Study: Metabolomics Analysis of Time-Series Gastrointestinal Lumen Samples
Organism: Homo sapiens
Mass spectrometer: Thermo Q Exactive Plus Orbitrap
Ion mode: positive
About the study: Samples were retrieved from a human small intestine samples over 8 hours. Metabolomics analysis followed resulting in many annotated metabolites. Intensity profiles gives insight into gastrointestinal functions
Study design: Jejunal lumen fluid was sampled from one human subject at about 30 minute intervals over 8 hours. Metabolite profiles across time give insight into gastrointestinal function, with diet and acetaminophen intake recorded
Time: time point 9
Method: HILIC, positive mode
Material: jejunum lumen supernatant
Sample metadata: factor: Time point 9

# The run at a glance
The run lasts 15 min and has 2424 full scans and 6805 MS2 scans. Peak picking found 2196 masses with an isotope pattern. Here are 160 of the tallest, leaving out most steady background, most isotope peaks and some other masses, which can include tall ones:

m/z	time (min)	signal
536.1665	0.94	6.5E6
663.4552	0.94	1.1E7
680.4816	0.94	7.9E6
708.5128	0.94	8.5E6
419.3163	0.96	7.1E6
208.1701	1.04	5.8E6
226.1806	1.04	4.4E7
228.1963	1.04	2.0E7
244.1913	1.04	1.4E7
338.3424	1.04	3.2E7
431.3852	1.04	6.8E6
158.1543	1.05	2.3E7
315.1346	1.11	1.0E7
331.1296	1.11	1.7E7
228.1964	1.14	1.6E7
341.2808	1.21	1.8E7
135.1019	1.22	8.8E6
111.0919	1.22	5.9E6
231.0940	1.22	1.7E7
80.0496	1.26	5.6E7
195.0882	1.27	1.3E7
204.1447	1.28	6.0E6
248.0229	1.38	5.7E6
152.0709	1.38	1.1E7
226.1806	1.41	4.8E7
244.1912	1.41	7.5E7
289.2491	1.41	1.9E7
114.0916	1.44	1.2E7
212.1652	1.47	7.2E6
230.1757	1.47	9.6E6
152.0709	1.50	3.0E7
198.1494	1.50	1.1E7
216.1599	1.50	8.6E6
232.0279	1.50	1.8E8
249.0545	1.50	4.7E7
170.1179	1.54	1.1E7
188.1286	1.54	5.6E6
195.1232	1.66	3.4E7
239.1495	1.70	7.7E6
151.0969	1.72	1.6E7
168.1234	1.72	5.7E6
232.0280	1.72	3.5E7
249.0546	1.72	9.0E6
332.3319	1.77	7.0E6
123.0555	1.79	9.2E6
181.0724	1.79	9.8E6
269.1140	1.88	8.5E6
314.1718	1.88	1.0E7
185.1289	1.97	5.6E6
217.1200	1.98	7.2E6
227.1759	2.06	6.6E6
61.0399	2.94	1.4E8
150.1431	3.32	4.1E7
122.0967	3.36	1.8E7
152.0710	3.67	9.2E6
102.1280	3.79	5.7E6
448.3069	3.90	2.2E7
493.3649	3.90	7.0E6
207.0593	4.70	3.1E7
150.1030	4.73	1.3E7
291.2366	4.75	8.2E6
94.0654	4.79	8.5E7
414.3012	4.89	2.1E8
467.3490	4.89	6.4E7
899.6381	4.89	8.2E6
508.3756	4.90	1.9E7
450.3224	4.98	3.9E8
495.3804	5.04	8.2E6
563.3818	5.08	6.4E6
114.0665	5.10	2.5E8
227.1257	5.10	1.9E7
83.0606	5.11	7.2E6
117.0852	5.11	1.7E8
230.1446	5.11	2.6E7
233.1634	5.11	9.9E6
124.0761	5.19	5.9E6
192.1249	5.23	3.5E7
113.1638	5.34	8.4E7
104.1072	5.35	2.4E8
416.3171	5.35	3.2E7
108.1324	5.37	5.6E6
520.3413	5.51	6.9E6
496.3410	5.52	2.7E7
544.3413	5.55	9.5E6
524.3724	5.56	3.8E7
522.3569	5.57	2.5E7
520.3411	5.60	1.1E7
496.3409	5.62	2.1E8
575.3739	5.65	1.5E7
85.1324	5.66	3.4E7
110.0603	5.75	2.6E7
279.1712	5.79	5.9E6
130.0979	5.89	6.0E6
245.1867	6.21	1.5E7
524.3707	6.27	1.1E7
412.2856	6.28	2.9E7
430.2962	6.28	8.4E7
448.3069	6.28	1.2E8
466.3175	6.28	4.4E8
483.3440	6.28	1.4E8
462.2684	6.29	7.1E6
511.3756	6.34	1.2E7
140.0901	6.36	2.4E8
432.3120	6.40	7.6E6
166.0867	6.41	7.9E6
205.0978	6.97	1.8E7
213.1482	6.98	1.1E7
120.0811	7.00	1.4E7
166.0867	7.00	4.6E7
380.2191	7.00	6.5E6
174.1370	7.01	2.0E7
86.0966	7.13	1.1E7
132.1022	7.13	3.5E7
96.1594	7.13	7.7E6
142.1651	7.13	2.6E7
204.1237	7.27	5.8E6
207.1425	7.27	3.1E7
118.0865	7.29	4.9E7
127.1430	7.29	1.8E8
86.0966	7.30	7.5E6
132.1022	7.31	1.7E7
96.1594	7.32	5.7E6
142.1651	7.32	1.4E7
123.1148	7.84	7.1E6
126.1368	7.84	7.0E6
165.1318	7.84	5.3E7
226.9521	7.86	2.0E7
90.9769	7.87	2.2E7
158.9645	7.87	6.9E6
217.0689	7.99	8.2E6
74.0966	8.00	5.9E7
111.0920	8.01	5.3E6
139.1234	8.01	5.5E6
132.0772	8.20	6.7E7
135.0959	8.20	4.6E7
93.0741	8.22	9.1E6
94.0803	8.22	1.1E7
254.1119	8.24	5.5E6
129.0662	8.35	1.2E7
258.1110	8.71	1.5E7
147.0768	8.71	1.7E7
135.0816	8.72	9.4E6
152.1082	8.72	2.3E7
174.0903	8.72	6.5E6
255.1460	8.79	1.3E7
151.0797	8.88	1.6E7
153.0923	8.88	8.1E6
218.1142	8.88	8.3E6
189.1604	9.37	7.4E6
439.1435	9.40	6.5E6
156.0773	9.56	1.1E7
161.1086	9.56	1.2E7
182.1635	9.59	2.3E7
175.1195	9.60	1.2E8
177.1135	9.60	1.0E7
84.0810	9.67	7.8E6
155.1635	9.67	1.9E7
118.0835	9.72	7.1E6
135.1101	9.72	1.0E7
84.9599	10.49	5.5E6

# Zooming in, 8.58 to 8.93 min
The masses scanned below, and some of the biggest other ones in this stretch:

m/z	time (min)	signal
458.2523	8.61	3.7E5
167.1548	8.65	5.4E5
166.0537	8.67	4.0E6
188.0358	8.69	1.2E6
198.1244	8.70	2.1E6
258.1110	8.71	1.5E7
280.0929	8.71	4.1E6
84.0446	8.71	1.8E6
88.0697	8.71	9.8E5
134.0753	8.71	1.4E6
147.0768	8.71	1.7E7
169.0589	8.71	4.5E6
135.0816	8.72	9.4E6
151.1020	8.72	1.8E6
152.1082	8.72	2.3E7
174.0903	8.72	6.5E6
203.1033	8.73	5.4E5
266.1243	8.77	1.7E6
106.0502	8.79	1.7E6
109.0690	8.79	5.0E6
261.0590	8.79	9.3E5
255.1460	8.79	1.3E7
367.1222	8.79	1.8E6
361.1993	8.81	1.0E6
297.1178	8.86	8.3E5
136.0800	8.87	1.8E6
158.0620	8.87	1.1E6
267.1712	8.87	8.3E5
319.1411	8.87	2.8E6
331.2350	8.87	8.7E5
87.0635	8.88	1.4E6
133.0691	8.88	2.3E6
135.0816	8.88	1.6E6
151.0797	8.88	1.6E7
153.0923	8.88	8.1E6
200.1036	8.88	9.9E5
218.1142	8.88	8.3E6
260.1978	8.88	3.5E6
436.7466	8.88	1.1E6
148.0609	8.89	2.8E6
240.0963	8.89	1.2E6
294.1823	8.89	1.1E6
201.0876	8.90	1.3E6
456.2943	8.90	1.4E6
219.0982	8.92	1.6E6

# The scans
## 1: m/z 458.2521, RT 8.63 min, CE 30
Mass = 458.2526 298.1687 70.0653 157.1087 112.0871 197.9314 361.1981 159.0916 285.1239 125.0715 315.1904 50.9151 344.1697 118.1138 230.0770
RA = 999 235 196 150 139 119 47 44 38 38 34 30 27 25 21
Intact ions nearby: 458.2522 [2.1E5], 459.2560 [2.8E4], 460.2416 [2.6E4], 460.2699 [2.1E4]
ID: [M+H]+ of C22H31N7O4; a weak lead is NC(N)=NCCCC(N)C(=O)NC(Cc1c[nH]c2ccccc12)C(=O)N1CCCC1C(=O)O or something close to it. (p = 0.60) Class: Carboxylic acids and derivatives.

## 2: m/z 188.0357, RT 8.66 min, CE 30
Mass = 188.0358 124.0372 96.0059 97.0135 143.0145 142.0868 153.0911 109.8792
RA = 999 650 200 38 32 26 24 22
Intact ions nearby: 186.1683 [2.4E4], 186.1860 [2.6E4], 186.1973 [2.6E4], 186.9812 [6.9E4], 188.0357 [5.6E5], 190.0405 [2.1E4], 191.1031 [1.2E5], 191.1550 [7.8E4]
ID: Best structure, with high confidence: Methionine sulfoxide, C[S+]([O-])CCC(N)C(=O)O (C5H11NO3S, [M+Na]+). (p = 0.93). Class: Carboxylic acids and derivatives.
Structure candidates for C5H11NO3S [M+Na]+, most likely first: Methionine sulfoxide, C[S+]([O-])CCC(N)C(=O)O: 0.93; other: 0.07

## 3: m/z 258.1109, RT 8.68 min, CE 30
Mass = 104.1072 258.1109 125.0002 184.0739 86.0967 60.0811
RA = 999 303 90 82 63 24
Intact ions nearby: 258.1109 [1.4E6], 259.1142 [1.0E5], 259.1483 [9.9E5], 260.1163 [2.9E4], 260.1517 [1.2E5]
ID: C8H21NO6P, seen as [M]+. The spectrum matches Glycero-3-phosphocholine, C[N+](C)(C)CCOP(=O)(O)OCC(O)CO (MSI level 2). Belongs to Lipids and lipid-like molecules / Glycerophospholipids.

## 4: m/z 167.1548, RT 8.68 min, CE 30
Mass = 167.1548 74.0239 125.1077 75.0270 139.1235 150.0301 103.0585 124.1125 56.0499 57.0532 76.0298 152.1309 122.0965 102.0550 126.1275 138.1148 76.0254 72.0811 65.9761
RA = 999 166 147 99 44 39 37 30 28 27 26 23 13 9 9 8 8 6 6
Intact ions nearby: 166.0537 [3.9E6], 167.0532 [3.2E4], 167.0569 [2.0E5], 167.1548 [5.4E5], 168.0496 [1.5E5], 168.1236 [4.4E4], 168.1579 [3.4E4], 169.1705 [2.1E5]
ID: Neutral losses: C2H4 to 139.1235, C3H6 to 125.1077. The ion is C10H19N2+. This scan alone may not settle the call.

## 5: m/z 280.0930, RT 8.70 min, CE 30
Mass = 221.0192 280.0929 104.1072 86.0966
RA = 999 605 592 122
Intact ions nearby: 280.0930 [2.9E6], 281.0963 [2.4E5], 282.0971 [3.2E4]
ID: Assigned product ions: 221.0192 C5H11NaO6P+, 104.1072 C5H14NO+, 86.0966 C5H12N+. Best structure, with high confidence: Glycero-3-phosphocholine, C[N+](C)(C)CCOP(=O)([O-])OCC(O)CO (C8H20NO6P, [M+Na]+). (p = 0.98). Class: Glycerophospholipids.
Structure candidates for C8H20NO6P [M+Na]+, most likely first: Glycero-3-phosphocholine, C[N+](C)(C)CCOP(=O)([O-])OCC(O)CO: 0.98; other: 0.02

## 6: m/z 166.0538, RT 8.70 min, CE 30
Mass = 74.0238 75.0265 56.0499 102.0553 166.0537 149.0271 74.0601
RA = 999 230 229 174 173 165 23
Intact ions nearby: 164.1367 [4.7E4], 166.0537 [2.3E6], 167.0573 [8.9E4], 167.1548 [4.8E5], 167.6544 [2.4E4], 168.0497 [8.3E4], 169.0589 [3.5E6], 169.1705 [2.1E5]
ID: Comes out with scan 2, and the two masses fit one molecule, C5H11NO3S, as [M+Na]+ there and [M+H]+ here. Neutral formula C5H11NO3S ([M+H]+); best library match Methionine sulfoxide, SMILES CS(=O)CCC(N)C(=O)O. Belongs to Organic acids and derivatives > Carboxylic acids and derivatives.

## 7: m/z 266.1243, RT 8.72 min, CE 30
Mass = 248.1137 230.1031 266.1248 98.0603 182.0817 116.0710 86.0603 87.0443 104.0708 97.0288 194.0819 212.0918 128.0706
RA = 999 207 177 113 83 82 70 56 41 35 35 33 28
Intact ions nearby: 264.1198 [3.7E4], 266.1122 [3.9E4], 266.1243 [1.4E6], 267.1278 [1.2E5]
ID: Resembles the [M+H]+ spectrum of a known compound (O=CC(NCC(O)CO)C(O)C(O)C(O)CO, m/z 254.1234); the precursor differs by +C. So [M+H]+ of C10H19NO7. The formula is firmer than the structure.

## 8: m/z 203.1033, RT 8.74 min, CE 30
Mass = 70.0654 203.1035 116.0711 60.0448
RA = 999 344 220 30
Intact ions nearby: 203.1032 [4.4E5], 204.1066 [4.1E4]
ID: Likely formula C8H14N2O4 ([M+H]+, ion C8H15N2O4+). (p = 1.00) Class: Carboxylic acids and derivatives.

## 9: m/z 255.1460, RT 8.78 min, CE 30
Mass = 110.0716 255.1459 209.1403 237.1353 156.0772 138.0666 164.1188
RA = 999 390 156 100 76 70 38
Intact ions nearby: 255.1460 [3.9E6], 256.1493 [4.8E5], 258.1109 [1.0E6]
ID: Tentative: histidyl-dl-valine (C11H18N4O3, [M+H]+), CC(C)C(NC(=O)C(N)Cc1c[nH]cn1)C(=O)O, or a close isomer. Belongs to Organic acids and derivatives > Carboxylic acids and derivatives.

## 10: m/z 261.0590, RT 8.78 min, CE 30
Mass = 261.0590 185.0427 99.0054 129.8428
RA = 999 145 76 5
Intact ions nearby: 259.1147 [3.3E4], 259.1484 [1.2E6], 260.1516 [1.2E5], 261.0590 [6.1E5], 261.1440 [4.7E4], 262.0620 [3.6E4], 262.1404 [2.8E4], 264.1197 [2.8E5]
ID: The ion is C8H14NaO8+. (p = 0.97)

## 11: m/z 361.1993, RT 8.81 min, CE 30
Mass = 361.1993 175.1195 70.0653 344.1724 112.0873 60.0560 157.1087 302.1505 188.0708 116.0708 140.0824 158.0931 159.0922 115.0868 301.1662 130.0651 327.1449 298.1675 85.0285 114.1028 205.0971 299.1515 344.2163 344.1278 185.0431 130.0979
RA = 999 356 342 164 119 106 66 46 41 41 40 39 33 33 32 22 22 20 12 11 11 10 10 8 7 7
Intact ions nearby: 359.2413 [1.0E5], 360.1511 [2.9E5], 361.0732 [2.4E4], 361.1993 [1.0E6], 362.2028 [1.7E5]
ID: Neutral losses: NH3 to 344.1724. Likely formula C17H24N6O3 ([M+H]+, ion C17H25N6O3+). (p = 0.97). Class: Carboxylic acids and derivatives.
Structure candidates for C17H24N6O3 [M+H]+, most likely first: N=C(N)NCCCC(N)C(=O)NC(Cc1c[nH]c2ccccc12)C(=O)O: 0.23; tryptophylarginine, NC(N)=NCCCC(NC(=O)C(N)Cc1c[nH]c2ccccc12)C(=O)O: 0.16; NC(N)=NCCCC(N)C(=O)OC(=O)C(N)Cc1c[nH]c2ccccc12: 0.09; other: 0.52

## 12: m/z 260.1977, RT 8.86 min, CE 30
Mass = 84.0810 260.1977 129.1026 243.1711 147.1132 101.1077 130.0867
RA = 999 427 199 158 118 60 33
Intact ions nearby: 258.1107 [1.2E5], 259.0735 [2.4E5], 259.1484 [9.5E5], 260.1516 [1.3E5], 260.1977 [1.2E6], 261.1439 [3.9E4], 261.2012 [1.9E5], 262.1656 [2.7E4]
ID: Assigned ions: 243.1711 C12H23N2O3+, 147.1132 C6H15N2O2+, 129.1026 C6H13N2O+, 84.0810 C5H10N+. Level 2: H-Lys-Leu-OH | C12H25N3O3 | [M+H]+ | C(CCN)CC(N)C(=O)NC(CC(C)C)C(=O)O No standard was run, so an isomer is possible. (Organic acids and derivatives > Carboxylic acids and derivatives)

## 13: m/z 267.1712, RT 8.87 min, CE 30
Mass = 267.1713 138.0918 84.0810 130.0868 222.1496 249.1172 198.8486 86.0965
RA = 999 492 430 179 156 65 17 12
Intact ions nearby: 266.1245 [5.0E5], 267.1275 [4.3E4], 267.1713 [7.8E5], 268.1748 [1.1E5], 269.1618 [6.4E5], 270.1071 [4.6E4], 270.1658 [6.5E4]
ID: Tentative composition C14H23N2O3+. (p = 0.85) Class: Carboxylic acids and derivatives.

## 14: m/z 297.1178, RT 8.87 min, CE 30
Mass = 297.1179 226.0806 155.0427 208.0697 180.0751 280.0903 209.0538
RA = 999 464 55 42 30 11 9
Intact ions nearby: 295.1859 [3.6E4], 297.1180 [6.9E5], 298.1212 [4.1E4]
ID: Likely formula C10H18N4O5 ([M+Na]+, ion C10H18N4NaO5+). (p = 0.97).
Structure candidates for C10H18N4O5 [M+Na]+, most likely first: Ala-Asn-Ala, CC(N)C(=O)NC(CC(N)=O)C(=O)NC(C)C(=O)O: 0.22; other: 0.78

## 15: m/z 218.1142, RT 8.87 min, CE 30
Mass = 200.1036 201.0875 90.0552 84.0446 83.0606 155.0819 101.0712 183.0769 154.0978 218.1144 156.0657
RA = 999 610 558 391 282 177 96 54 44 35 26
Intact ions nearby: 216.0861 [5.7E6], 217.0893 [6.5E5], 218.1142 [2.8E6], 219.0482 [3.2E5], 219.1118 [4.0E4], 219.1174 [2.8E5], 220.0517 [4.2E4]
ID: Neutral losses: NH3 to 201.0875, H2O to 200.1036. Fragment formulas: 201.0875 C8H13N2O4+, 200.1036 C8H14N3O3+, 90.0552 C3H8NO2+. [M+H]+ of C8H15N3O4; a weak lead is H-Gln-Ala-OH, CC(NC(=O)C(N)CCC(N)=O)C(=O)O or something close to it. (p = 0.53) Class: Carboxylic acids and derivatives.

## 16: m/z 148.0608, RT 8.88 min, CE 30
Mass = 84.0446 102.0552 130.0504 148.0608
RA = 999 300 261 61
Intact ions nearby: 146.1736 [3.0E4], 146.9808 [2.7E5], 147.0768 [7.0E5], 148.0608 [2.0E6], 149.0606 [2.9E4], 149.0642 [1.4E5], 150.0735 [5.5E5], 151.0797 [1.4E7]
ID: Best structure, with high confidence: glutamic acid, NC(CCC(=O)O)C(=O)O (C5H9NO4, [M+H]+). (p = 0.94). Class: Carboxylic acids and derivatives.
Structure candidates for C5H9NO4 [M+H]+, most likely first: glutamic acid, NC(CCC(=O)O)C(=O)O: 0.94; other: 0.06

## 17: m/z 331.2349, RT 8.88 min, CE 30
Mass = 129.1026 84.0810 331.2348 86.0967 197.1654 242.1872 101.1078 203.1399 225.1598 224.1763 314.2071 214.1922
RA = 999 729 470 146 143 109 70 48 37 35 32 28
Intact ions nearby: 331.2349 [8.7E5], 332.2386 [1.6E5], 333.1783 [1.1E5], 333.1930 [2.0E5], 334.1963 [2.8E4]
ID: Fragments: 197.1654 C11H21N2O+, 129.1026 C6H13N2O+, 86.0967 C5H12N+, 84.0810 C5H10N+. [M+H]+ of C15H30N4O4; a weak lead is Lys-Ala-Leu, CC(C)CC(NC(=O)C(C)NC(=O)C(N)CCCCN)C(=O)O or something close to it. (p = 0.52) Class: Polypeptides.

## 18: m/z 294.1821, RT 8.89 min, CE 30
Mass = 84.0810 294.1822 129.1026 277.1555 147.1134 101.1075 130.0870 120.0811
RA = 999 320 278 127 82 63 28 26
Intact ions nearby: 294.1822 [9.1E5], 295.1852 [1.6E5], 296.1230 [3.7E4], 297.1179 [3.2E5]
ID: Neutral losses: NH3 to 277.1555. Assigned ions: 277.1555 C15H21N2O3+, 129.1026 C6H13N2O+, 84.0810 C5H10N+. [M+H]+ of C15H23N3O3; a weak lead is Lysylphenylalanine, NCCCCC(N)C(=O)NC(Cc1ccccc1)C(=O)O or something close to it. (p = 0.59) Class: Carboxylic acids and derivatives.

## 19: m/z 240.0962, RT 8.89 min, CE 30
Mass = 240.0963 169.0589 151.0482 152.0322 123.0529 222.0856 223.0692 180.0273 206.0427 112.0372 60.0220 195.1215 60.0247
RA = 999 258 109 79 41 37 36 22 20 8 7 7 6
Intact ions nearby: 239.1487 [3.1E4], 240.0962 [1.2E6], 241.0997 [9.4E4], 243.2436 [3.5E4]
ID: Appears at about the same time as scan 15, and the two masses fit one molecule, C8H15N3O4, as [M+H]+ there and [M+Na]+ here. Without that clue: Alanyl-l-glutamine, CC(N)C(=O)NC(CCC(N)=O)C(=O)O or a close isomer (C8H15N3O4, [M+Na]+). (p = 0.97) Class: Carboxylic acids and derivatives.

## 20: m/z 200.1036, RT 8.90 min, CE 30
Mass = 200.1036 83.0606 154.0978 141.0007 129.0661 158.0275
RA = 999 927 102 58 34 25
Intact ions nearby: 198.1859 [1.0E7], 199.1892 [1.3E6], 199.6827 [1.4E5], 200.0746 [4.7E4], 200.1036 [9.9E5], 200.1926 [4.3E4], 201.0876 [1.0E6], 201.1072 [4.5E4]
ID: Comes out with scan 15, and the two masses fit one molecule, C8H15N3O4, as [M+H]+ there and [M+H-H2O]+ here. That would make the ion C8H14N3O3+.

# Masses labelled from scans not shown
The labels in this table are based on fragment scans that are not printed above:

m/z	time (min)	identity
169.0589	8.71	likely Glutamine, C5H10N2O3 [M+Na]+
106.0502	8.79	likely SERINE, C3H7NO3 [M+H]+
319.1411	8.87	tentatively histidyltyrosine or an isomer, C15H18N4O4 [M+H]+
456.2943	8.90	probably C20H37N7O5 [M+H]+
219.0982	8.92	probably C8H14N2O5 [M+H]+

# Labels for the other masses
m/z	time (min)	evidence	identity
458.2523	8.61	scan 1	tentatively NC(N)=NCCCC(N)C(=O)NC(Cc1c[nH]c2ccccc12)C(=O)N1CCCC1C(=O)O or an isomer, C22H31N7O4 [M+H]+
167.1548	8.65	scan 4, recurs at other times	probably C10H19N2+ (perhaps background, or a peak's tail)
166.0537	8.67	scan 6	putatively Methionine sulfoxide, C5H11NO3S [M+H]+
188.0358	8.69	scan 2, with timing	probably [M+Na]+ of the molecule that gives 166.0537 (putatively Methionine sulfoxide)
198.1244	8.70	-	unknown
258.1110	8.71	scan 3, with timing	putatively Glycero-3-phosphocholine, C8H21NO6P [M]+, though it may just be [M+H]+ of the molecule that gives 280.0929 (Glycero-3-phosphocholine)
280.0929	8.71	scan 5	Glycero-3-phosphocholine, C8H20NO6P [M+Na]+
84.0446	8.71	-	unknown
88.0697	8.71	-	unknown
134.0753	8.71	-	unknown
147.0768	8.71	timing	probably [M+H]+ of the molecule that gives 169.0589 (likely Glutamine)
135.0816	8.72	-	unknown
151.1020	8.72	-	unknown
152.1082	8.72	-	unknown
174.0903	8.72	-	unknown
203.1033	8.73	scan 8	probably C8H14N2O4 [M+H]+
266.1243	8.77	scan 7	probably C10H19NO7 [M+H]+
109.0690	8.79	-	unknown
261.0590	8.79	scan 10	C8H14NaO8+
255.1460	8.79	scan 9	tentatively histidyl-dl-valine or an isomer, C11H18N4O3 [M+H]+
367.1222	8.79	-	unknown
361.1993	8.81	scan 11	probably C17H24N6O3 [M+H]+
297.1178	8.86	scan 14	probably C10H18N4O5 [M+Na]+
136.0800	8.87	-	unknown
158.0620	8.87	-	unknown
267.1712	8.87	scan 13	tentatively C14H23N2O3+
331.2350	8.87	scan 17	tentatively Lys-Ala-Leu or an isomer, C15H30N4O4 [M+H]+
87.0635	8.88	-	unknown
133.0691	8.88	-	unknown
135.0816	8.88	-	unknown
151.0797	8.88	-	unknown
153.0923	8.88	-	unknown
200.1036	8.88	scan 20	C8H14N3O3+
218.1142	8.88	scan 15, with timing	tentatively H-Gln-Ala-OH or an isomer, C8H15N3O4 [M+H]+, though it may just be [M+H]+ of the molecule that gives 240.0963 (Alanyl-l-glutamine or an isomer)
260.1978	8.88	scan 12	putatively H-Lys-Leu-OH or an isomer, C12H25N3O3 [M+H]+
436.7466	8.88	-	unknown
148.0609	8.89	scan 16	glutamic acid, C5H9NO4 [M+H]+
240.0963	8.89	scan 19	Alanyl-l-glutamine or an isomer, C8H15N3O4 [M+Na]+
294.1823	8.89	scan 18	tentatively Lysylphenylalanine or an isomer, C15H23N3O3 [M+H]+
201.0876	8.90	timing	probably [M+H-H2O]+ of the molecule that gives 219.0982 (C8H14N2O5)

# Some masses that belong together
- At 8.67 min, 2 masses probably come from one molecule, putatively Methionine sulfoxide (C5H11NO3S): 166.0537 [M+H]+ and 188.0358 [M+Na]+.
- At 8.71 min, 2 masses probably come from one molecule, likely Glutamine (C5H10N2O3): 169.0589 [M+Na]+ and 147.0768 [M+H]+.
- At 8.92 min, 2 masses probably come from one molecule, C8H14N2O5: 219.0982 [M+H]+ and 201.0876 [M+H-H2O]+.